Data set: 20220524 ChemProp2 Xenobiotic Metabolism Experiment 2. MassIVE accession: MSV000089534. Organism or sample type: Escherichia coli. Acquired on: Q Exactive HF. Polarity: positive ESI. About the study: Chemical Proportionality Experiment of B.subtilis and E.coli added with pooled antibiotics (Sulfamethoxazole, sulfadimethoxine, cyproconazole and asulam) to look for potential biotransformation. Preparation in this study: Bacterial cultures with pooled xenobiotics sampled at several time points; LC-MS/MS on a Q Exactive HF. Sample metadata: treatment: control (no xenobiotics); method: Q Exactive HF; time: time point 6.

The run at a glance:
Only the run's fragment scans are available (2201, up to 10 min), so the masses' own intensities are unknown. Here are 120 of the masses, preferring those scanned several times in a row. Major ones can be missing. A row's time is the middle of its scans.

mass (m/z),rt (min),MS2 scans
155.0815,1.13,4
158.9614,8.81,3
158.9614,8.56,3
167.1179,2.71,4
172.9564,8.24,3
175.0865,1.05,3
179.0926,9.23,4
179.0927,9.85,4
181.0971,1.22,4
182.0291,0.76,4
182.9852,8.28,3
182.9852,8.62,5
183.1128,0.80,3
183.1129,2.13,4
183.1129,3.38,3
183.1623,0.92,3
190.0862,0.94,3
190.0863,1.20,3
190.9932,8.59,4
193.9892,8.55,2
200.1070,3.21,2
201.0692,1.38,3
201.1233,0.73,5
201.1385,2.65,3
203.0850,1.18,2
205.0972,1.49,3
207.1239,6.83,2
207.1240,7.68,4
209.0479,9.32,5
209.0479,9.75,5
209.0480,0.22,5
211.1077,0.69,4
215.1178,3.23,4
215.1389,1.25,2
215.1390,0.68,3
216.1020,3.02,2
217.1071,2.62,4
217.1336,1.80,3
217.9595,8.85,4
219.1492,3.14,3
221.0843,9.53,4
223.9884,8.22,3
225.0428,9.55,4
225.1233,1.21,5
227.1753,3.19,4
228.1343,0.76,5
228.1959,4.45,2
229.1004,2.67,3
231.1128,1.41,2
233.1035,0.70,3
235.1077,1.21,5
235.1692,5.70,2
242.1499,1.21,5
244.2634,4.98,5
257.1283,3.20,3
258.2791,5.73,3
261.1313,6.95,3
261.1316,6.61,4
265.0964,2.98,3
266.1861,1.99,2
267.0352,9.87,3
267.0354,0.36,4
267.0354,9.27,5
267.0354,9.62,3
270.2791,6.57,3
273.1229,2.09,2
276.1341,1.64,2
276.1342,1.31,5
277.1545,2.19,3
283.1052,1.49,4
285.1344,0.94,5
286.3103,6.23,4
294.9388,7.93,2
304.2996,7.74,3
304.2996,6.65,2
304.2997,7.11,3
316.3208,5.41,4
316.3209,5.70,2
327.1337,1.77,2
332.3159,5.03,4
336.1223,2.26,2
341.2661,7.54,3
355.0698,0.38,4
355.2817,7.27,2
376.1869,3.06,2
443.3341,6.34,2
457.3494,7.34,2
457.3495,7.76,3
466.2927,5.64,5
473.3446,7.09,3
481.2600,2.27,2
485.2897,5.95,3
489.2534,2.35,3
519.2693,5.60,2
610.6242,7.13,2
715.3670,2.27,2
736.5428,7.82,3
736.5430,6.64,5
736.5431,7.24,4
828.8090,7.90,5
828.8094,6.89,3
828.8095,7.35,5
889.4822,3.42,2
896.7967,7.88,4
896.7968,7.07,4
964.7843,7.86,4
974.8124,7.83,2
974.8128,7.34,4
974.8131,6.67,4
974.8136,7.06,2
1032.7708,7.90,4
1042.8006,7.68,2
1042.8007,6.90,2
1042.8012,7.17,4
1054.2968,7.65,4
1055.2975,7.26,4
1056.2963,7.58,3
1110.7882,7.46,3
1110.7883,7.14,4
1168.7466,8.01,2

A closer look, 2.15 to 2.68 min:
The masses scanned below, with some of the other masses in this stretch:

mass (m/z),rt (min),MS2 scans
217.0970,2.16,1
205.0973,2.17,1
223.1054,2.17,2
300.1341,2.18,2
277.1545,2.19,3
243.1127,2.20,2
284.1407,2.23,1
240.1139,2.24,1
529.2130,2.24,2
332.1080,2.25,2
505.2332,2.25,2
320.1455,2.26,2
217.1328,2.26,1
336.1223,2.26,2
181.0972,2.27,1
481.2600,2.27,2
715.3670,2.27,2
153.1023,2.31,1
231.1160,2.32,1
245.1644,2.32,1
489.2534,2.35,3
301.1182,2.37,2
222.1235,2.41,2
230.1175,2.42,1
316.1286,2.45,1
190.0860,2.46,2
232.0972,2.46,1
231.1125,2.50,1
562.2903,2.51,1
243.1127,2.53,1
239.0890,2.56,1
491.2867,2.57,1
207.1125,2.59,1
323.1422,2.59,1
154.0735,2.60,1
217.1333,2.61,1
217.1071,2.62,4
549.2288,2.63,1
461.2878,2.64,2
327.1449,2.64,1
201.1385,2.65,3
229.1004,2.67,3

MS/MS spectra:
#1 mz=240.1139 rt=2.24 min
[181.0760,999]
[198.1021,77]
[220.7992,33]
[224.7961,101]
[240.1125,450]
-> C14H14N3O+; most likely C14H13N3O as [M+H]+. No structure assigned. (p = 0.93).
Fragment ions: 240.1125 = C14H14N3O+ (precursor); 198.1021 = C12H12N3+ loss of C2H2O; 181.0760 = C12H9N2+ loss of C2H5NO
Structure candidates for C14H13N3O [M+H]+, most likely first: CC(=O)NCc1nccc2c1[nH]c1ccccc12 (in silico): 14%; not listed: 86%

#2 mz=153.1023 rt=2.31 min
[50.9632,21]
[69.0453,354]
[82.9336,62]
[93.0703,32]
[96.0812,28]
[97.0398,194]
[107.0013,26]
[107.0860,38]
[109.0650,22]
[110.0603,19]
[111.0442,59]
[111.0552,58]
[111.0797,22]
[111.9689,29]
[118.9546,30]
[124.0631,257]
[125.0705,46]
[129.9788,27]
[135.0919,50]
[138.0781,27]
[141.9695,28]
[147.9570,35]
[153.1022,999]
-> The ion is C8H13N2O+. (p = 0.99).
Fragment ions: 153.1022 = C8H13N2O+ (precursor); 135.0919 = C8H11N2+ loss of H2O; 125.0705 = C6H9N2O+ loss of C2H4; 124.0631 = C6H8N2O+•; 111.0797 = C7H11O+ loss of CH2N2; 111.0552 = C5H7N2O+ loss of C3H6; 110.0603 = C6H8NO+ loss of C2H5N; 109.0650 = C7H9O+ loss of CH4N2; 97.0398 = C4H5N2O+ loss of C4H8; 96.0812 = C6H10N+ loss of C2H3NO; 93.0703 = C7H9+ loss of CH4N2O; 69.0453 = C3H5N2+ loss of C5H8O

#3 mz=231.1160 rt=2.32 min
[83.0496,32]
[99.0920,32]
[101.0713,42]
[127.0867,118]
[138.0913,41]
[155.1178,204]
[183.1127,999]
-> The ion is C10H19N2O2S+. (p = 1.00).
Fragment ions: 183.1127 = C9H15N2O2+ loss of CH4S; 155.1178 = C8H15N2O+ loss of C2H4OS; 138.0913 = C8H12NO+ loss of C2H7NOS; 127.0867 = C6H11N2O+; 101.0713 = C4H9N2O+

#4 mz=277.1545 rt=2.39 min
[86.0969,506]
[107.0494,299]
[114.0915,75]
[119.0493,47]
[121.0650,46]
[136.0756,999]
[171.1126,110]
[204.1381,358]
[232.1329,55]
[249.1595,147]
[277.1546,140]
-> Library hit: Cyclo(Tyr-Leu); C15H20N2O3; [M+H]+; CC(C)CC1NC(=O)C(Cc2ccc(O)cc2)NC1=O. Regioisomers cannot be ruled out by MS2.
Fragment ions: 277.1546 = C15H21N2O3+ (precursor); 249.1595 = C14H21N2O2+ loss of CO; 232.1329 = C14H18NO2+ loss of CH3NO; 204.1381 = C13H18NO+ loss of C2H3NO2; 171.1126 = C8H15N2O2+; 136.0756 = C8H10NO+; 121.0650 = C8H9O+; 119.0493 = C8H7O+; 114.0915 = C6H12NO+; 107.0494 = C7H7O+; 86.0969 = C5H12N+

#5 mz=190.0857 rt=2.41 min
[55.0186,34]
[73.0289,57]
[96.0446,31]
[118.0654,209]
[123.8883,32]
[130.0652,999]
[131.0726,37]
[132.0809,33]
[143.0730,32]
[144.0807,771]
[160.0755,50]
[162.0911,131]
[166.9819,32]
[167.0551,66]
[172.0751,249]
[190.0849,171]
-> C11H12NO2+; most likely C11H11NO2 as [M+H]+. No structure assigned. (p = 0.90). Likely class: Indoles and derivatives.
Fragment ions: 190.0849 = C11H12NO2+ (precursor); 172.0751 = C11H10NO+ loss of H2O; 162.0911 = C10H12NO+ loss of CO; 160.0755 = C10H10NO+ loss of CH2O; 144.0807 = C10H10N+ loss of CH2O2; 130.0652 = C9H8N+ loss of C2H4O2; 118.0654 = C8H8N+ loss of C3H4O2; 73.0289 = C3H5O2+
Structure candidates for C11H11NO2 [M+H]+, most likely first: 2-hydroxy-3-(1H-indol-3-yl)propanal, O=CC(O)Cc1c[nH]c2ccccc12: 13%; 2-hydroxy-3-(1H-indol-2-yl)propanal, O=CC(O)Cc1cc2ccccc2[nH]1: 5%; not listed: 82%

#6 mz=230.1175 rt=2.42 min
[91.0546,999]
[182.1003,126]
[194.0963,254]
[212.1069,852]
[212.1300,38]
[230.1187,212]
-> C14H16NO2+; most likely C14H15NO2 as [M+H]+. No structure assigned. (p = 0.91).
Fragment ions: 230.1187 = C14H16NO2+ (precursor); 212.1069 = C14H14NO+ loss of H2O; 194.0963 = C14H12N+ loss of 2 H2O; 91.0546 = C7H7+

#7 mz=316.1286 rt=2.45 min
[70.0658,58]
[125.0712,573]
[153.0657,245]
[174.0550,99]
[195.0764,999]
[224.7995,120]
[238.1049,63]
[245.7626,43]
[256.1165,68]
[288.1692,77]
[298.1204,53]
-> C16H18N3O4+; most likely C16H17N3O4 as [M+H]+. No structure assigned. (p = 0.98).
Fragment ions: 195.0764 = C9H11N2O3+; 174.0550 = C10H8NO2+; 153.0657 = C7H9N2O2+; 125.0712 = C6H9N2O+; 70.0658 = C4H8N+
Structure candidates for C16H17N3O4 [M+H]+, most likely first: Asperochramide D, O=C1NC(CC2(O)C(=O)Nc3ccccc32)C(=O)N2CCCC12: 8%; O=CNc1ccccc1C(=O)CC1NC(=O)C2CCCN2C1=O (in silico): 4%; not listed: 88%

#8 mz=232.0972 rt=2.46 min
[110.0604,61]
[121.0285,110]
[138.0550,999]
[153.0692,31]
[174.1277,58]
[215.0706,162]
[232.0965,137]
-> The ion is C13H14NO3+. (p = 0.99).
Fragment ions: 232.0965 = C13H14NO3+ (precursor); 215.0706 = C13H11O3+ loss of NH3; 138.0550 = C7H8NO2+ loss of C6H6O; 121.0285 = C7H5O2+; 110.0604 = C6H8NO+
Structure candidates for C13H13NO3 [M+H]+, most likely first: O=C1NCCC=C1CC(=O)c1ccc(O)cc1: 14%; not listed: 86%

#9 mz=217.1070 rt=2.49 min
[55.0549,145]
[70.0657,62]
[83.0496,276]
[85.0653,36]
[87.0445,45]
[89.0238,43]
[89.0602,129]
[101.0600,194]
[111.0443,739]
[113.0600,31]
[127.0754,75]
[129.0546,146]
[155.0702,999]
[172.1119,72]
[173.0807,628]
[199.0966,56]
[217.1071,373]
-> The ion is C10H17O5+. (p = 0.90).
Fragment ions: 217.1071 = C10H17O5+ (precursor); 199.0966 = C10H15O4+ loss of H2O; 173.0807 = C8H13O4+ loss of C2H4O; 155.0702 = C8H11O3+ loss of C2H6O2; 129.0546 = C6H9O3+ loss of C4H8O2; 127.0754 = C7H11O2+ loss of C3H6O3; 111.0443 = C6H7O2+; 101.0600 = C5H9O2+; 89.0602 = C4H9O2+; 89.0238 = C3H5O3+; 87.0445 = C4H7O2+; 83.0496 = C5H7O+; 55.0549 = C4H7+

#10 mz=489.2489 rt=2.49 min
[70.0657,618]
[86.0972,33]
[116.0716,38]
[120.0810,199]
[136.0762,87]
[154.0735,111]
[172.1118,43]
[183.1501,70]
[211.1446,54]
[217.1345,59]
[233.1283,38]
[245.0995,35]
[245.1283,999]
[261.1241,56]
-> The ion is C28H33N4O4+. (p = 1.00).
Fragment ions: 261.1241 = C14H17N2O3+; 245.1283 = C14H17N2O2+; 217.1345 = C13H17N2O+; 211.1446 = C11H19N2O2+; 183.1501 = C10H19N2O+; 172.1118 = C12H14N+; 154.0735 = C7H10N2O2+•; 136.0762 = C8H10NO+; 120.0810 = C8H10N+; 70.0657 = C4H8N+

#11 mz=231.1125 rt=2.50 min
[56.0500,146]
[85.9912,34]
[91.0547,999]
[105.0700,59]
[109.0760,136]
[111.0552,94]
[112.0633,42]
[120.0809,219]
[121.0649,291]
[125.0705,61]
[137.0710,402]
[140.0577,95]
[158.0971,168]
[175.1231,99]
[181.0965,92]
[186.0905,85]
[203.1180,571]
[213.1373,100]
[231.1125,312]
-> C13H15N2O2+; most likely C13H14N2O2 as [M+H]+. No structure assigned. (p = 0.72).
Fragment ions: 231.1125 = C13H15N2O2+ (precursor); 203.1180 = C12H15N2O+ loss of CO; 186.0905 = C12H12NO+ loss of CH3NO; 181.0965 = C9H13N2O2+ loss of C4H2; 175.1231 = C11H15N2+ loss of C2O2; 158.0971 = C11H12N+ loss of C2H3NO2; 137.0710 = C7H9N2O+ loss of C6H6O; 125.0705 = C6H9N2O+; 121.0649 = C8H9O+; 120.0809 = C8H10N+; 111.0552 = C5H7N2O+; 109.0760 = C6H9N2+; 105.0700 = C8H9+; 91.0547 = C7H7+; 56.0500 = C3H6N+
Structure candidates for C13H14N2O2 [M+H]+, most likely first: 6-benzyl-4,7-diazaspiro[2.5]octane-5,8-dione, O=C1NC2(CC2)C(=O)NC1Cc1ccccc1: 11%; 3-benzyl-6-ethylidenepiperazine-2,5-dione, CC=C1NC(=O)C(Cc2ccccc2)NC1=O (in silico): 8%; Streptodiketopiperazine B, C=C1NC(=O)C(Cc2ccccc2)N(C)C1=O: 3%; not listed: 78%

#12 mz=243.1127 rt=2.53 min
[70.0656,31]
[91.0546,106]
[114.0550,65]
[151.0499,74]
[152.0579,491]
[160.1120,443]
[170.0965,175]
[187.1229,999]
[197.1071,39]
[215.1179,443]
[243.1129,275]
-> The ion is C14H15N2O2+. (p = 1.00).
Fragment ions: 243.1129 = C14H15N2O2+ (precursor); 215.1179 = C13H15N2O+ loss of CO; 187.1229 = C12H15N2+ loss of C2O2; 170.0965 = C12H12N+ loss of C2H3NO2; 160.1120 = C11H14N+ loss of C3HNO2; 152.0579 = C7H8N2O2+•; 151.0499 = C7H7N2O2+ loss of C7H8; 114.0550 = C5H8NO2+; 91.0546 = C7H7+

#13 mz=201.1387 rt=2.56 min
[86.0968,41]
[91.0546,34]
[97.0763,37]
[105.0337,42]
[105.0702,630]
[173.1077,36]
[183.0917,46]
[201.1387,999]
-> The ion is C13H17N2+. (p = 0.99).
Fragment ions: 201.1387 = C13H17N2+ (precursor); 173.1077 = C11H13N2+ loss of C2H4; 105.0702 = C8H9+ loss of C5H8N2; 97.0763 = C5H9N2+; 91.0546 = C7H7+; 86.0968 = C5H12N+

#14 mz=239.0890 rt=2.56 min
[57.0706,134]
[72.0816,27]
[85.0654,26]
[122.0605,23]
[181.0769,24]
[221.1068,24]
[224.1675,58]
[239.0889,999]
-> Tentatively Lactone G (AA-DEG), O=C1CCCCC(=O)OCCOCCO1 (C10H16O5, [M+Na]+). Another ion of the same compound would help confirm this. (p = 0.58).
Fragment ions: 239.0889 = C10H16NaO5+ (precursor); 85.0654 = C5H9O+; 57.0706 = C4H9+

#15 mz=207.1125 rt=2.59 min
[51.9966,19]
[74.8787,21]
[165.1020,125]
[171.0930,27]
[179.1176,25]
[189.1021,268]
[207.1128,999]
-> C11H15N2O2+; most likely C11H14N2O2 as [M+H]+. No structure assigned. (p = 0.82).
Fragment ions: 207.1128 = C11H15N2O2+ (precursor); 189.1021 = C11H13N2O+ loss of H2O; 179.1176 = C10H15N2O+ loss of CO; 165.1020 = C9H13N2O+ loss of C2H2O

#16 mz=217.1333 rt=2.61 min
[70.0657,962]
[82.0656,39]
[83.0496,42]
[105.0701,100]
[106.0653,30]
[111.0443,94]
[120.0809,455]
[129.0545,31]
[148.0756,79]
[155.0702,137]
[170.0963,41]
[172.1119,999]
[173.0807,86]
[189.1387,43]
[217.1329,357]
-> The ion is C13H17N2O+. May be an in-source fragment. (p = 1.00).
Fragment ions: 217.1329 = C13H17N2O+ (precursor); 189.1387 = C12H17N2+ loss of CO; 172.1119 = C12H14N+ loss of CH3NO; 170.0963 = C12H12N+ loss of CH5NO; 148.0756 = C9H10NO+ loss of C4H7N; 120.0809 = C8H10N+ loss of C5H7NO; 105.0701 = C8H9+; 83.0496 = C5H7O+; 70.0657 = C4H8N+

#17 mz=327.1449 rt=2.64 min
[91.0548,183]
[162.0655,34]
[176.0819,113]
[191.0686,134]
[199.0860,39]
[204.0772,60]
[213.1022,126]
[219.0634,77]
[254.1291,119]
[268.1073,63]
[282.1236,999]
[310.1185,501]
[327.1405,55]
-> C17H19N4O3+; most likely C17H18N4O3 as [M+H]+. No structure assigned. (p = 0.97).
Fragment ions: 310.1185 = C17H16N3O3+ loss of NH3; 282.1236 = C16H16N3O2+ loss of CH3NO; 254.1291 = C15H16N3O+ loss of C2H3NO2; 213.1022 = C13H13N2O+; 204.0772 = C10H10N3O2+; 191.0686 = C9H9N3O2+•; 176.0819 = C9H10N3O+; 91.0548 = C7H7+

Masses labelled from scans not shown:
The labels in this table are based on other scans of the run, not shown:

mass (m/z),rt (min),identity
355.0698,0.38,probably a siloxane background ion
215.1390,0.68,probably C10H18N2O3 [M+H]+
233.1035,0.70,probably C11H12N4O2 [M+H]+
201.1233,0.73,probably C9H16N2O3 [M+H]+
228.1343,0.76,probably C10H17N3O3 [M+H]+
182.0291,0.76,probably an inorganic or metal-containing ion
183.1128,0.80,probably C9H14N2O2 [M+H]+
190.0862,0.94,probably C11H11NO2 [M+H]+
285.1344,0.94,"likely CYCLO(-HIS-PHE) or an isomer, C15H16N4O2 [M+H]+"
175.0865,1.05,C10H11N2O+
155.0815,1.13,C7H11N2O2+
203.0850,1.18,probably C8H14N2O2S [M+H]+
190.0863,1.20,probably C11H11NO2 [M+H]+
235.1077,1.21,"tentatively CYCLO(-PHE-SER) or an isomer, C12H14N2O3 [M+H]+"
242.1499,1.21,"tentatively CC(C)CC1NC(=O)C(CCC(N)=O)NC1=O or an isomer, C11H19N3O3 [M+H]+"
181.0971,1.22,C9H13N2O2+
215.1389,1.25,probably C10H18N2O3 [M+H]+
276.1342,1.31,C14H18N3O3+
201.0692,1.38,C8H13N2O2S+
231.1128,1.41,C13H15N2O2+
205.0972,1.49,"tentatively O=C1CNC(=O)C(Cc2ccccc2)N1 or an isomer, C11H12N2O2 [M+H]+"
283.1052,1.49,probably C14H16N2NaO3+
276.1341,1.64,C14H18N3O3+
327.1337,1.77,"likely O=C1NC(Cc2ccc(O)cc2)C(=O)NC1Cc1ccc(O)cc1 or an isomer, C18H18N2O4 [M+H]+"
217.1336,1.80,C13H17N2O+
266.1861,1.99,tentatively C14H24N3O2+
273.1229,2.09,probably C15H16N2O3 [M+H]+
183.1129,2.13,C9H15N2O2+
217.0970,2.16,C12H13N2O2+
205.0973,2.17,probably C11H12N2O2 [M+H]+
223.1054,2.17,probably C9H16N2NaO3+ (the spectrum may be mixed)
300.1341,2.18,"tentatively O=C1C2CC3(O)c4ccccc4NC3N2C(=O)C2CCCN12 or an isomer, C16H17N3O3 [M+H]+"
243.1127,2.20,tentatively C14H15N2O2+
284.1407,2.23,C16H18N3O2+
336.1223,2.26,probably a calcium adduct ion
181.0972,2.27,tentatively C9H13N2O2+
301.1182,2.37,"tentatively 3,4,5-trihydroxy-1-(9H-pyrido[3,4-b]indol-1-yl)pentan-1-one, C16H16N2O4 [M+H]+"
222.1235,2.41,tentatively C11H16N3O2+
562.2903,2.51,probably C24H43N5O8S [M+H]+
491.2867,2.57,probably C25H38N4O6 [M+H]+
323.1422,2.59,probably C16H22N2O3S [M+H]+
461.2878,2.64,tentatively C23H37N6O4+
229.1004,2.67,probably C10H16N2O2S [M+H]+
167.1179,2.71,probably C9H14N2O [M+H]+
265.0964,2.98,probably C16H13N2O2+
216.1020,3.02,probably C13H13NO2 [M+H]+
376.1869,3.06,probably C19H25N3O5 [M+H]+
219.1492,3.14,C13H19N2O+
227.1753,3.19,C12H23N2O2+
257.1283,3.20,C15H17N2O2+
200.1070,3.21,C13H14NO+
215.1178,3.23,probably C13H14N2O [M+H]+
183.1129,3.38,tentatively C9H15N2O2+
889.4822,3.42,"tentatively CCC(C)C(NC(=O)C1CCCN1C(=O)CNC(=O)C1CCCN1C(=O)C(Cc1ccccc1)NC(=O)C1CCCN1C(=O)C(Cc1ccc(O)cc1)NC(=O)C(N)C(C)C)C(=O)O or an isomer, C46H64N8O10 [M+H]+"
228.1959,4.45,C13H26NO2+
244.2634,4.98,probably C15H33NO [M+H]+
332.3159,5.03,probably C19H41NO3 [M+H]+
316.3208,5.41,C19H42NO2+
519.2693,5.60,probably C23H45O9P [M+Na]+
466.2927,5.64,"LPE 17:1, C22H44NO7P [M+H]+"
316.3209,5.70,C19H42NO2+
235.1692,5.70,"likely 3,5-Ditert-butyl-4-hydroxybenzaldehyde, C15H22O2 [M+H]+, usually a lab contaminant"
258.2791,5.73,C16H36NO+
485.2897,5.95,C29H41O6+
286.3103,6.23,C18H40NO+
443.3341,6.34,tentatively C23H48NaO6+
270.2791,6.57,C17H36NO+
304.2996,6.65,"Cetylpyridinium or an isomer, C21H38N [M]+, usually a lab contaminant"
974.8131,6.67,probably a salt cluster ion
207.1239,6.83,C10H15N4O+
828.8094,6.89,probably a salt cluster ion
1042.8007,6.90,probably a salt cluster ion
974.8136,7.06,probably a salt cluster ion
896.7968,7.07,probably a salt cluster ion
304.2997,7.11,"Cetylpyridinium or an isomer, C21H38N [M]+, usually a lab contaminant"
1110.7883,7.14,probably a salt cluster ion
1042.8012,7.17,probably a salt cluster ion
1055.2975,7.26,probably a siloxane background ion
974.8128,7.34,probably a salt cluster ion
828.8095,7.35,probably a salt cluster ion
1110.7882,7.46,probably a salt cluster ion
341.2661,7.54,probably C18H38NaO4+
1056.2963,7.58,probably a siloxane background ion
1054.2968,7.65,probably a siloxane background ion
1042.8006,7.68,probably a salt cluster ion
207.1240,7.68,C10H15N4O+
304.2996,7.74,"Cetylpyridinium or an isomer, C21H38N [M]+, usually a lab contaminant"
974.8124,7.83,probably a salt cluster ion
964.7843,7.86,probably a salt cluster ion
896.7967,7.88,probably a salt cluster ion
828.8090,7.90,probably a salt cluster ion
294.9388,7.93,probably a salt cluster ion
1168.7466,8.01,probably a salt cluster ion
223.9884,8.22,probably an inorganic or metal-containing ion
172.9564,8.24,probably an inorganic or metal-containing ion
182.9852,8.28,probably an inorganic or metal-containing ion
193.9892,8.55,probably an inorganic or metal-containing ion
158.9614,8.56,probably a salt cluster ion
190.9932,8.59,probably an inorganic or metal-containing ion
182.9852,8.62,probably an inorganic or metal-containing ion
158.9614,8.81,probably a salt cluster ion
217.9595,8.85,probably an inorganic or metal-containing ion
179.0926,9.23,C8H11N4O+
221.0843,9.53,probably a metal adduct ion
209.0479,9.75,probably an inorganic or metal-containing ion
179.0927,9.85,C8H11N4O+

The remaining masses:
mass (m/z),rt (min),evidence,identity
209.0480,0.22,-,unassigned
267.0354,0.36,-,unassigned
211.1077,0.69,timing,probably [M+H-NH3]+ of the molecule that gives 228.1343 (C10H17N3O3)
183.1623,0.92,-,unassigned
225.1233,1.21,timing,probably [M+H-NH3]+ of the molecule that gives 242.1499 (tentatively CC(C)CC1NC(=O)C(CCC(N)=O)NC1=O or an isomer)
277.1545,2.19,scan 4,"putatively Cyclo(Tyr-Leu) or an isomer, C15H20N2O3 [M+H]+"
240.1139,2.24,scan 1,probably C14H13N3O [M+H]+
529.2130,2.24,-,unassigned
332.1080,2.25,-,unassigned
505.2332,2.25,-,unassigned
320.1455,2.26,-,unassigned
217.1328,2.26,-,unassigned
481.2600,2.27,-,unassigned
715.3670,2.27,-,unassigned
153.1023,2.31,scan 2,C8H13N2O+
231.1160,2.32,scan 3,C10H19N2O2S+
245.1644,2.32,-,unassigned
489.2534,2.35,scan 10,C28H33N4O4+
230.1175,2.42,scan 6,probably C14H15NO2 [M+H]+
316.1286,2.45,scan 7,probably C16H17N3O4 [M+H]+
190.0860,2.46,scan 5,probably C11H11NO2 [M+H]+
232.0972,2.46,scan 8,C13H14NO3+
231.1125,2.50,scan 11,probably C13H14N2O2 [M+H]+
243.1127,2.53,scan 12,C14H15N2O2+
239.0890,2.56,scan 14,"tentatively Lactone G (AA-DEG), C10H16O5 [M+Na]+, usually a lab contaminant"
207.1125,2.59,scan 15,probably C11H14N2O2 [M+H]+
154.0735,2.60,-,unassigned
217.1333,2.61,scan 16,C13H17N2O+
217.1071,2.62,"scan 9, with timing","probably [M+H]+ of the molecule that gives 239.0890 (tentatively Lactone G (AA-DEG)), usually a lab contaminant"
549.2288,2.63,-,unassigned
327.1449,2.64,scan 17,probably C17H18N4O3 [M+H]+
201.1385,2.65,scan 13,C13H17N2+
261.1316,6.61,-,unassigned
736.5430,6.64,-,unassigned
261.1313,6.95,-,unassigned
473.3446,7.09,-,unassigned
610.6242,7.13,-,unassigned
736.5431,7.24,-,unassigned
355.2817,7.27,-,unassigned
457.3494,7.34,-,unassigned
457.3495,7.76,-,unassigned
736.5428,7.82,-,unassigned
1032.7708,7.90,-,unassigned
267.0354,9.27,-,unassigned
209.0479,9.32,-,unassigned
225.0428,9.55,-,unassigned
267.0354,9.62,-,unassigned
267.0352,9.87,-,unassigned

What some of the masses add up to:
- At 0.76 min, 2 masses probably come from one molecule, C10H17N3O3: 228.1343 [M+H]+ and 211.1077 [M+H-NH3]+.
- At 1.21 min, 2 masses probably come from one molecule, tentatively CC(C)CC1NC(=O)C(CCC(N)=O)NC1=O or an isomer (C11H19N3O3): 242.1499 [M+H]+ and 225.1233 [M+H-NH3]+.
- At 2.56 min, 2 masses probably come from one molecule, tentatively Lactone G (AA-DEG) (C10H16O5), usually a lab contaminant: 239.0890 [M+Na]+ and 217.1071 [M+H]+.